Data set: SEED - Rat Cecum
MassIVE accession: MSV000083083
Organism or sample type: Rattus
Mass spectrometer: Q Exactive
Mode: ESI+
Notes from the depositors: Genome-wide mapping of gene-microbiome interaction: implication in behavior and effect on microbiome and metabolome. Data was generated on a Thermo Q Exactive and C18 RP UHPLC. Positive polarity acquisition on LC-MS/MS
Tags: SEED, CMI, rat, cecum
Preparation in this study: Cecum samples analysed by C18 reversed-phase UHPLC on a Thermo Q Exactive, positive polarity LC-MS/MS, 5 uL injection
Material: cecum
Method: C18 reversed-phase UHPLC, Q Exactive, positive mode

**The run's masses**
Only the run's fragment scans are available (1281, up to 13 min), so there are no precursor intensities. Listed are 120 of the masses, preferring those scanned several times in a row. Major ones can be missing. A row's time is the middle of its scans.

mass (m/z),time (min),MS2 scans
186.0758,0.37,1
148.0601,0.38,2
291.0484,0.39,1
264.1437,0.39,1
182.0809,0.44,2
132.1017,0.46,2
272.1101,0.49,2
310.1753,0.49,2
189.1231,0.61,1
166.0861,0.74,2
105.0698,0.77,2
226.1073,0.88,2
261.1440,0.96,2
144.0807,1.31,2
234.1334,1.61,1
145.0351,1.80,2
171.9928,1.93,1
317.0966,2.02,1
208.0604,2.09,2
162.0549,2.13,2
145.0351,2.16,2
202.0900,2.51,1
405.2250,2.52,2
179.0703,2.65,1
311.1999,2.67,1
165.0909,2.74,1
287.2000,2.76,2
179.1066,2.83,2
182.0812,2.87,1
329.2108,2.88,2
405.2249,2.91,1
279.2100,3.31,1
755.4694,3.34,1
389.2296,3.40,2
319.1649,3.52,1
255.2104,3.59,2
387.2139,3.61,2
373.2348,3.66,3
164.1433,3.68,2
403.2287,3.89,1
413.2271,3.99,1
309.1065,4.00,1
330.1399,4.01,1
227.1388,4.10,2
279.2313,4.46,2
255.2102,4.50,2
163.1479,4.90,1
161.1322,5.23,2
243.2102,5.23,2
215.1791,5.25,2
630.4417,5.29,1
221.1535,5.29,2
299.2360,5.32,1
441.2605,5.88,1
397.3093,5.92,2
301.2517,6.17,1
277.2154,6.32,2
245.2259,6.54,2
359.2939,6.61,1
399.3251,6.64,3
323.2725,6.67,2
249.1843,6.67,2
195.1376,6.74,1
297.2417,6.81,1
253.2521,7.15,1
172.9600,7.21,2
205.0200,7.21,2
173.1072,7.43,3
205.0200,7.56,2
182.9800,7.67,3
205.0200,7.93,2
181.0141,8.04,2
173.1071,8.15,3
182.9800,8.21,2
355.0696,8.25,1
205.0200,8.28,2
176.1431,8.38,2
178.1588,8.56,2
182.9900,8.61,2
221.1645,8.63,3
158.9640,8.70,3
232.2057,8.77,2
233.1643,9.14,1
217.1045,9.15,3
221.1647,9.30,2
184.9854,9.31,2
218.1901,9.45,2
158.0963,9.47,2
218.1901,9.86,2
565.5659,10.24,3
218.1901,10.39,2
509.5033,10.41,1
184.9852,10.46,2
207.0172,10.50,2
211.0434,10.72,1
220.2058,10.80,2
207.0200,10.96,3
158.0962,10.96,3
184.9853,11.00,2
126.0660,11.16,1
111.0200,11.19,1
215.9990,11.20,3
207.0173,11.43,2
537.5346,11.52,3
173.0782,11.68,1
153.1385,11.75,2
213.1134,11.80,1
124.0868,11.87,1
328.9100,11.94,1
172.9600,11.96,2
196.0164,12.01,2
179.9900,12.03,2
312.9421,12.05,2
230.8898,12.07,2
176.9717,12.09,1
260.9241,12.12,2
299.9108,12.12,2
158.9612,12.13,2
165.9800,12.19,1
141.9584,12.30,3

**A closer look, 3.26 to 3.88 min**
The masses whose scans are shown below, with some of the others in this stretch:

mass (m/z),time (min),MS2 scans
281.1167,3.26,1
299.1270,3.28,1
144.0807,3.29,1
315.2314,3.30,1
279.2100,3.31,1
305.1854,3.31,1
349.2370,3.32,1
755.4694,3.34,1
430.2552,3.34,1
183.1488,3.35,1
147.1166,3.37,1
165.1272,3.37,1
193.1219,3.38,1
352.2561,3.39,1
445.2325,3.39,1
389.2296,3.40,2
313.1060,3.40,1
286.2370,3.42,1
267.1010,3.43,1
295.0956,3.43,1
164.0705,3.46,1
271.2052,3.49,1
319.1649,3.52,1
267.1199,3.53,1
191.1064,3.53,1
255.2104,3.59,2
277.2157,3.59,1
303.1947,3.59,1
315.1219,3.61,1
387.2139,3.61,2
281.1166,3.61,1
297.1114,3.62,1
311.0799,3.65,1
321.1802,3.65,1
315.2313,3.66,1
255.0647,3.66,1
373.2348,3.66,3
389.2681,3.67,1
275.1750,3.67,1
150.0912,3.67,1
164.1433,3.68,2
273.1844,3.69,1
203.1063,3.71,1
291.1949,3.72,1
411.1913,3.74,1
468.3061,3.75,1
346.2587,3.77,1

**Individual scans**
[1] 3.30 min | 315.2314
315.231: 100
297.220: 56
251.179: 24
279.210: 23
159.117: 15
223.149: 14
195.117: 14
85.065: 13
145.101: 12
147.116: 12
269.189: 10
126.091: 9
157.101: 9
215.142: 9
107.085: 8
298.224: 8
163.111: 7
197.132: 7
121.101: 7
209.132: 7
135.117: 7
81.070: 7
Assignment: Composition C21H31O2+; not identified further. Confidence 1.00. Likely class: Steroids and steroid derivatives.
Chance of each structure: 7-Dehydropregnenolone, CC(=O)C1CCC2C3=CC=C4CC(O)CCC4(C)C3CCC12C as [M+H]+: 0.23 | Alfaxalone, CC(=O)C1CCC2C3CCC4CC(O)CCC4(C)C3C(=O)CC12C as [M+H-H2O]+: 0.14 | 7alpha-hydroxypregnenolone, CC(=O)C1CCC2C3C(O)C=C4CC(O)CCC4(C)C3CCC12C as [M+H-H2O]+: 0.03 | something else: 0.60
Annotated peaks: 81.070: C6H9+ | 85.065: C5H9O+ | 107.085: C8H11+ | 121.101: C9H13+ | 135.117: C10H15+ | 145.101: C11H13+ | 147.116: C11H15+ | 157.101: C12H13+ | 159.117: C12H15+ | 163.111: C11H15O+ | 197.132: C15H17+ | 215.142: C15H19O+ | 251.179: C19H23+ | 269.189: C19H25O+ loss of C2H6O | 279.210: C21H27+ loss of 2 H2O | 297.220: C21H29O+ loss of H2O | 315.231: C21H31O2+ (precursor)

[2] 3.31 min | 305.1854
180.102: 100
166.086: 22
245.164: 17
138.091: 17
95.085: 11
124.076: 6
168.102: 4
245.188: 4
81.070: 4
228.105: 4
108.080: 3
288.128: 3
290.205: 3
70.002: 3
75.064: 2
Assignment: Composition C17H25N2O3+; not identified further. Confidence 0.98.
Annotated peaks: 95.085: C7H11+ | 124.076: C7H10NO+ | 138.091: C8H12NO+ | 166.086: C9H12NO2+ | 168.102: C9H14NO2+ | 180.102: C10H14NO2+ | 245.164: C15H21N2O+ loss of C2H4O2

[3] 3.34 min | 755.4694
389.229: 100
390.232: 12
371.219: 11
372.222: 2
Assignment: Composition C42H68NaO10+; not identified further. Confidence 0.95. Likely class: Fatty Acyls.
Annotated peaks: 371.219: C21H32NaO4+ | 389.229: C21H34NaO5+

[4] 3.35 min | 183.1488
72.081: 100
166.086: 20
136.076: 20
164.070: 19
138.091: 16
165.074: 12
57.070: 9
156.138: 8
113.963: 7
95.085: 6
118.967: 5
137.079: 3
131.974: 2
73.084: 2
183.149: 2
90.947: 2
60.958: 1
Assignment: Composition C10H19N2O+; not identified further. Confidence 0.98.
Annotated peaks: 57.070: C4H9+ | 72.081: C4H10N+ | 95.085: C7H11+ loss of C3H8N2O | 138.091: C8H12NO+ loss of C2H7N | 156.138: C9H18NO+ loss of HCN | 183.149: C10H19N2O+ (precursor)

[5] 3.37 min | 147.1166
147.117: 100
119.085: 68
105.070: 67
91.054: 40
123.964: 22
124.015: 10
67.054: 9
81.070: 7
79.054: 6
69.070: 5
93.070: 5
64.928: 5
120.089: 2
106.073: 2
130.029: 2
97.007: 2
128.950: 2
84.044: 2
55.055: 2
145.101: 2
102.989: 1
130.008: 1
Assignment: Composition C11H15+; not identified further. Confidence 1.00.
Annotated peaks: 67.054: C5H7+ loss of C6H8 | 69.070: C5H9+ loss of C6H6 | 79.054: C6H7+ loss of C5H8 | 81.070: C6H9+ loss of C5H6 | 91.054: C7H7+ loss of C4H8 | 93.070: C7H9+ loss of C4H6 | 105.070: C8H9+ loss of C3H6 | 119.085: C9H11+ loss of C2H4 | 147.117: C11H15+ (precursor)

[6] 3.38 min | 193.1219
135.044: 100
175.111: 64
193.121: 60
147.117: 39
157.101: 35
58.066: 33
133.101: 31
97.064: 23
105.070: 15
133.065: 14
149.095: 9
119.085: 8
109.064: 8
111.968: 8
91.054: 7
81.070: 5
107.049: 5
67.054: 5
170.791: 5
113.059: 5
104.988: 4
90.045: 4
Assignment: Composition C12H17O2+; not identified further. Confidence 1.00.
Annotated peaks: 67.054: C5H7+ | 81.070: C6H9+ | 91.054: C7H7+ | 97.064: C6H9O+ loss of C6H8O | 105.070: C8H9+ loss of C4H8O2 | 107.049: C7H7O+ loss of C5H10O | 109.064: C7H9O+ loss of C5H8O | 113.059: C6H9O2+ loss of C6H8 | 119.085: C9H11+ loss of C3H6O2 | 133.065: C9H9O+ loss of C3H8O | 133.101: C10H13+ loss of C2H4O2 | 135.044: C8H7O2+ loss of C4H10 | 147.117: C11H15+ loss of CH2O2 | 149.095: C10H13O+ loss of C2H4O | 157.101: C12H13+ loss of 2 H2O | 175.111: C12H15O+ loss of H2O | 193.121: C12H17O2+ (precursor)

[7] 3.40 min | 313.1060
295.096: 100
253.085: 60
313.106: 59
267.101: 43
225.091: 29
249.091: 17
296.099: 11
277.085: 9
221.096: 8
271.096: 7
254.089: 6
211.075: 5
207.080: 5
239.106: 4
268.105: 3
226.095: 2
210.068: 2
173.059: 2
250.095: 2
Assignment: C18H17O5+; most likely C18H16O5 as [M+H]+. No structure assigned. Confidence 0.90.
Annotated peaks: 207.080: C15H11O+ | 211.075: C14H11O2+ | 221.096: C16H13O+ loss of C2H4O4 | 225.091: C15H13O2+ loss of C3H4O3 | 239.106: C16H15O2+ loss of C2H2O3 | 249.091: C17H13O2+ loss of CH2O2 + H2O | 253.085: C16H13O3+ loss of C2H4O2 | 267.101: C17H15O3+ loss of CH2O2 | 271.096: C16H15O4+ loss of C2H2O | 277.085: C18H13O3+ loss of 2 H2O | 295.096: C18H15O4+ loss of H2O | 313.106: C18H17O5+ (precursor)

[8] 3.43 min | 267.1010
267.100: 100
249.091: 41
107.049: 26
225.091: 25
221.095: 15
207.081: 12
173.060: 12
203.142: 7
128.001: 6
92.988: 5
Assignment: Composition C17H15O3+; not identified further. Confidence 1.00.
Annotated peaks: 107.049: C7H7O+ | 173.060: C11H9O2+ loss of C6H6O | 207.081: C15H11O+ loss of C2H4O2 | 221.095: C16H13O+ loss of CH2O2 | 225.091: C15H13O2+ loss of C2H2O | 249.091: C17H13O2+ loss of H2O | 267.100: C17H15O3+ (precursor)

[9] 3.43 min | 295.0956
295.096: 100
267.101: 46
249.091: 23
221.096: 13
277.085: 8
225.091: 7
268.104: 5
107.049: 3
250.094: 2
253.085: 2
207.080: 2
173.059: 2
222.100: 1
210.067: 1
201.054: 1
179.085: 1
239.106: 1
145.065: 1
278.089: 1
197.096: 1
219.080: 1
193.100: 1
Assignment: Appears at about the same time as scan 7, and together they fit one molecule, C18H16O5, as [M+H]+ there and [M+H-H2O]+ here. So this ion is probably C18H15O4+.
Annotated peaks: 107.049: C7H7O+ | 207.080: C15H11O+ loss of C3H4O3 | 221.096: C16H13O+ loss of C2H2O3 | 225.091: C15H13O2+ loss of C3H2O2 | 249.091: C17H13O2+ loss of CH2O2 | 253.085: C16H13O3+ loss of C2H2O | 267.101: C17H15O3+ loss of CO | 277.085: C18H13O3+ loss of H2O | 295.096: C18H15O4+ (precursor)

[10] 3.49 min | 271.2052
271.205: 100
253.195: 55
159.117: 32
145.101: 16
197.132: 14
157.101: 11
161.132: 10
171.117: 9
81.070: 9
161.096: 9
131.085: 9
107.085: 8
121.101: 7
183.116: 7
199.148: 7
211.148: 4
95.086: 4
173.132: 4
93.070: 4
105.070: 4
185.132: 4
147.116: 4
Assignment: Composition C19H27O+; not identified further. Confidence 1.00. Likely class: Steroids and steroid derivatives.
Annotated peaks: 81.070: C6H9+ | 93.070: C7H9+ | 95.086: C7H11+ | 105.070: C8H9+ | 107.085: C8H11+ | 121.101: C9H13+ | 131.085: C10H11+ | 145.101: C11H13+ | 147.116: C11H15+ | 157.101: C12H13+ | 159.117: C12H15+ | 161.096: C11H13O+ | 161.132: C12H17+ | 171.117: C13H15+ | 173.132: C13H17+ loss of C6H10O | 183.116: C14H15+ loss of C5H12O | 185.132: C14H17+ loss of C5H10O | 197.132: C15H17+ loss of C4H10O | 199.148: C15H19+ loss of C4H8O | 211.148: C16H19+ loss of C3H8O | 253.195: C19H25+ loss of H2O | 271.205: C19H27O+ (precursor)

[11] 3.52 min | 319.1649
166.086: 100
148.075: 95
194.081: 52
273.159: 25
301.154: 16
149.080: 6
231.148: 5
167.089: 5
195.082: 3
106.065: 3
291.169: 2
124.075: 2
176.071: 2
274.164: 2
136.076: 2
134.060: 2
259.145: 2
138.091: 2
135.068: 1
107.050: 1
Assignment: C17H23N2O4+; most likely C17H22N2O4 as [M+H]+. No structure assigned. Confidence 0.96.
Annotated peaks: 148.075: C9H10NO+ | 166.086: C9H12NO2+ | 194.081: C10H12NO3+ | 231.148: C14H19N2O+ loss of C3H4O3 | 273.159: C16H21N2O2+ loss of CH2O2 | 301.154: C17H21N2O3+ loss of H2O

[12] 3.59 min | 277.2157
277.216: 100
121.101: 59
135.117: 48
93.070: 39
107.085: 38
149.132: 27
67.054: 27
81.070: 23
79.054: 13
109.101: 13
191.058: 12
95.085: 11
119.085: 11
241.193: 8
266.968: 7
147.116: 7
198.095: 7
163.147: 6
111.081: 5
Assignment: Composition C18H29O2+; not identified further. Confidence 1.00.
Annotated peaks: 67.054: C5H7+ | 79.054: C6H7+ | 81.070: C6H9+ | 93.070: C7H9+ | 95.085: C7H11+ | 107.085: C8H11+ | 109.101: C8H13+ | 111.081: C7H11O+ | 119.085: C9H11+ | 121.101: C9H13+ | 135.117: C10H15+ | 147.116: C11H15+ | 149.132: C11H17+ | 163.147: C12H19+ | 277.216: C18H29O2+ (precursor)

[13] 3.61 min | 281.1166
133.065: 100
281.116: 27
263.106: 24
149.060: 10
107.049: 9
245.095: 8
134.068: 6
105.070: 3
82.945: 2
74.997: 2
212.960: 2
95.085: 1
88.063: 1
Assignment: Composition C18H17O3+; not identified further. Confidence 0.98. Likely class: Furanoid lignans.
Annotated peaks: 107.049: C7H7O+ | 133.065: C9H9O+ | 149.060: C9H9O2+ | 245.095: C18H13O+ loss of 2 H2O | 263.106: C18H15O2+ loss of H2O | 281.116: C18H17O3+ (precursor)

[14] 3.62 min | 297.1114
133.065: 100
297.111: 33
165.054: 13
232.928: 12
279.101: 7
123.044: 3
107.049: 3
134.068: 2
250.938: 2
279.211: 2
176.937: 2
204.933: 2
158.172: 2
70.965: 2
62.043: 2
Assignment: Composition C18H17O4+; not identified further. Confidence 1.00.
Annotated peaks: 133.065: C9H9O+ | 165.054: C9H9O3+ | 279.101: C18H15O3+ loss of H2O | 297.111: C18H17O4+ (precursor)

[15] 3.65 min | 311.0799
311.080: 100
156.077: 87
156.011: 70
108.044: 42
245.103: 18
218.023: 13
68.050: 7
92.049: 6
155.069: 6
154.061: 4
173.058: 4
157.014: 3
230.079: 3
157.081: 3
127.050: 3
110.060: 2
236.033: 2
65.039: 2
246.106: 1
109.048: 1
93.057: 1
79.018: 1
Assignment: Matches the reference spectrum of Sulfadimethoxine. Formula C12H14N4O4S, ion [M+H]+, structure COc1cc(NS(=O)(=O)c2ccc(N)cc2)nc(OC)n1. The isomer Sulfadoxine (COc1ncnc(NS(=O)(=O)c2ccc(N)cc2)c1OC) fits about as well.
Annotated peaks: 65.039: C5H5+ | 92.049: C6H6N+ | 108.044: C6H6NO+ | 110.060: C6H8NO+ | 127.050: C5H7N2O2+ | 154.061: C6H8N3O2+ | 156.011: C6H6NO2S+ | 156.077: C6H10N3O2+ | 218.023: C6H8N3O4S+ loss of C6H7N | 245.103: C12H13N4O2+ loss of H2O2S | 311.080: C12H15N4O4S+ (precursor)

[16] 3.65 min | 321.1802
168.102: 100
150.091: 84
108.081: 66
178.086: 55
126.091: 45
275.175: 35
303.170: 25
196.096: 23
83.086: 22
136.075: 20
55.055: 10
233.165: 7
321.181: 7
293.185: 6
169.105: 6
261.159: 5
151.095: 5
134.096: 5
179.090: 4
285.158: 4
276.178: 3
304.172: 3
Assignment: C17H25N2O4+; most likely C17H24N2O4 as [M+H]+. No structure assigned. Confidence 0.92.
Annotated peaks: 55.055: C4H7+ | 83.086: C6H11+ | 108.081: C7H10N+ | 126.091: C7H12NO+ | 134.096: C9H12N+ | 136.075: C8H10NO+ | 150.091: C9H12NO+ | 168.102: C9H14NO2+ | 178.086: C10H12NO2+ | 196.096: C10H14NO3+ | 233.165: C14H21N2O+ loss of C3H4O3 | 261.159: C15H21N2O2+ loss of C2H4O2 | 275.175: C16H23N2O2+ loss of CH2O2 | 293.185: C16H25N2O3+ loss of CO | 303.170: C17H23N2O3+ loss of H2O | 321.181: C17H25N2O4+ (precursor)

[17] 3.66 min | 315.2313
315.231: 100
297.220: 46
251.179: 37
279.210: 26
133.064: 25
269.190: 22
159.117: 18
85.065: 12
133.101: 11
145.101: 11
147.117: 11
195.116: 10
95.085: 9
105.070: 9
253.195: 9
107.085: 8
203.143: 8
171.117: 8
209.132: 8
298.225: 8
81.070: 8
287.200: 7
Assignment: Composition C21H31O2+; not identified further. Confidence 1.00. Likely class: Steroids and steroid derivatives.
Annotated peaks: 81.070: C6H9+ | 85.065: C5H9O+ | 95.085: C7H11+ | 105.070: C8H9+ | 107.085: C8H11+ | 133.064: C9H9O+ | 133.101: C10H13+ | 145.101: C11H13+ | 147.117: C11H15+ | 159.117: C12H15+ | 171.117: C13H15+ | 203.143: C14H19O+ | 251.179: C19H23+ | 253.195: C19H25+ loss of C2H6O2 | 269.190: C19H25O+ loss of C2H6O | 279.210: C21H27+ loss of 2 H2O | 287.200: C19H27O2+ loss of C2H4 | 297.220: C21H29O+ loss of H2O | 315.231: C21H31O2+ (precursor)

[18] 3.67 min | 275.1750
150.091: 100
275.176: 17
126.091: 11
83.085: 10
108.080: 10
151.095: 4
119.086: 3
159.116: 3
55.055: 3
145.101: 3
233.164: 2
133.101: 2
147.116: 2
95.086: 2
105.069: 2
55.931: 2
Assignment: Ion formula probably C16H23N2O2+. Confidence 0.73.
Annotated peaks: 83.085: C6H11+ | 108.080: C7H10N+ | 126.091: C7H12NO+ | 150.091: C9H12NO+ | 275.176: C16H23N2O2+ (precursor)

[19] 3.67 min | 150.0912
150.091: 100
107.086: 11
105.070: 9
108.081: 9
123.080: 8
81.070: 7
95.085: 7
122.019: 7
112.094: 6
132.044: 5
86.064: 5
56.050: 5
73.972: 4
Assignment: C9H12NO+; most likely C9H11NO as [M+H]+. No structure assigned. Confidence 0.74.
Annotated peaks: 56.050: C3H6N+ loss of C6H6O | 81.070: C6H9+ loss of C3H3NO | 95.085: C7H11+ loss of C2HNO | 105.070: C8H9+ loss of CH3NO | 107.086: C8H11+ loss of HNCO | 108.081: C7H10N+ loss of C2H2O | 123.080: C8H11O+ loss of HCN | 150.091: C9H12NO+ (precursor)

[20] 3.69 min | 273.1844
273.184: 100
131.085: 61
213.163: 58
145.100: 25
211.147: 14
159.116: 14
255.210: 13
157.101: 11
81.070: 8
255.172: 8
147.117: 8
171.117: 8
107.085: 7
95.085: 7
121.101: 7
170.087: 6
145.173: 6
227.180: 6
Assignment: Composition C18H25O2+; not identified further. Confidence 1.00.
Annotated peaks: 81.070: C6H9+ | 95.085: C7H11+ | 107.085: C8H11+ | 121.101: C9H13+ | 131.085: C10H11+ | 145.100: C11H13+ | 147.117: C11H15+ | 157.101: C12H13+ | 159.116: C12H15+ | 171.117: C13H15+ | 211.147: C16H19+ loss of C2H6O2 | 213.163: C16H21+ loss of C2H4O2 | 227.180: C17H23+ loss of CH2O2 | 273.184: C18H25O2+ (precursor)

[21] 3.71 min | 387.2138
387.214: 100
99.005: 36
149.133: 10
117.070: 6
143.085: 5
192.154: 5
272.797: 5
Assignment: Ion formula probably C21H32NaO5+. Confidence 0.83.
Chance of each structure for C21H32O5 [M+Na]+: C=C1C(=O)OC2CC(C)=C(C(C)CCCO)C(OC(=O)CC(C)CC)C12: 0.16 | COC(=O)OC1CCC2(C)C(=CC(O)C3C2CCC2(C)C(O)CCC32)C1: 0.04 | something else: 0.80
Annotated peaks: 99.005: C2H4NaO3+ | 117.070: C9H9+ | 143.085: C11H11+ | 149.133: C11H17+ | 387.214: C21H32NaO5+ (precursor)

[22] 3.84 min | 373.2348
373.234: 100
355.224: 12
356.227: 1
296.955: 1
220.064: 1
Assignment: Ion formula probably C21H34NaO4+. Confidence 0.75.
Annotated peaks: 355.224: C21H32NaO3+ loss of H2O | 373.234: C21H34NaO4+ (precursor)

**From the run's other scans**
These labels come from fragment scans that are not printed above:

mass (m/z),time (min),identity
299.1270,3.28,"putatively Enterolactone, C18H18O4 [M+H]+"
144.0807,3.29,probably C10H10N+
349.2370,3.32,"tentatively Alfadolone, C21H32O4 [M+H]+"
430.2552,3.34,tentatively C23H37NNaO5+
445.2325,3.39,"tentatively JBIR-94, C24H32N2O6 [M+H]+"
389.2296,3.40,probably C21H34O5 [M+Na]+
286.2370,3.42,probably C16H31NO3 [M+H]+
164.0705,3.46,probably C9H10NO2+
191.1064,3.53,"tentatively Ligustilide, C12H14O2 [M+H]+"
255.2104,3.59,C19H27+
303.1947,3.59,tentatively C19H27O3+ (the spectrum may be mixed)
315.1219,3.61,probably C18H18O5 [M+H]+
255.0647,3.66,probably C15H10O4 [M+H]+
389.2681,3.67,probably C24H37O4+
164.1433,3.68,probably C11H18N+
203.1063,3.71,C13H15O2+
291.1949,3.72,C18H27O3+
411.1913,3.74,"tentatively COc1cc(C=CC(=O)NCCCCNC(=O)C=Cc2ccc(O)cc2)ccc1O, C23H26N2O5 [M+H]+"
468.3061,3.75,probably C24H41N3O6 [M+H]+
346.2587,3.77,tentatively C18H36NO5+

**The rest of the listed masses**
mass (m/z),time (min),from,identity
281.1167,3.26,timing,probably [M+H-H2O]+ of the molecule that gives 299.1270 (putatively Enterolactone)
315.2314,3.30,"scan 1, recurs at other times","C21H31O2+ (perhaps background, or a peak's tail)"
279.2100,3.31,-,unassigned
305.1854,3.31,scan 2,C17H25N2O3+
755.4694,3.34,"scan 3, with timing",probably [2M+Na]+ of the molecule that gives 389.2296 (C21H34O5)
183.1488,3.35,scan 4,C10H19N2O+
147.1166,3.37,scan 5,C11H15+
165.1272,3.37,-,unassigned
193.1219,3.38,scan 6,C12H17O2+
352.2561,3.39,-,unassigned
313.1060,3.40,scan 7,probably C18H16O5 [M+H]+
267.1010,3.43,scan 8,C17H15O3+
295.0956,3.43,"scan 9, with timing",probably [M+H-H2O]+ of the molecule that gives 313.1060 (C18H16O5)
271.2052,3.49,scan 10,C19H27O+
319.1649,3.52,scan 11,probably C17H22N2O4 [M+H]+
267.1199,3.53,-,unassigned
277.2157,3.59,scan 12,C18H29O2+
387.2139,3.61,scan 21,tentatively C21H32NaO5+
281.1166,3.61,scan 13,C18H17O3+
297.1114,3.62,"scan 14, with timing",probably [M+H-H2O]+ of the molecule that gives 315.1219 (C18H18O5)
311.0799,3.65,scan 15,"putatively Sulfadimethoxine or an isomer, C12H14N4O4S [M+H]+, often an added standard"
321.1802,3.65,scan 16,probably C17H24N2O4 [M+H]+
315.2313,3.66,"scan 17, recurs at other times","C21H31O2+ (perhaps background, or a peak's tail)"
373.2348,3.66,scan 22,tentatively C21H34NaO4+
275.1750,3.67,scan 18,tentatively C16H23N2O2+
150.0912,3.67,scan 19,probably C9H11NO [M+H]+
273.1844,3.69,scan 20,C18H25O2+

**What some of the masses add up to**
- At 3.28 min, 2 masses probably come from one molecule, putatively Enterolactone (C18H18O4): 299.1270 [M+H]+ and 281.1167 [M+H-H2O]+.
- At 3.40 min, 2 masses probably come from one molecule, C21H34O5: 389.2296 [M+Na]+ and 755.4694 [2M+Na]+.
- At 3.40 min, 2 masses probably come from one molecule, C18H16O5: 313.1060 [M+H]+ and 295.0956 [M+H-H2O]+.
- At 3.61 min, 2 masses probably come from one molecule, C18H18O5: 315.1219 [M+H]+ and 297.1114 [M+H-H2O]+.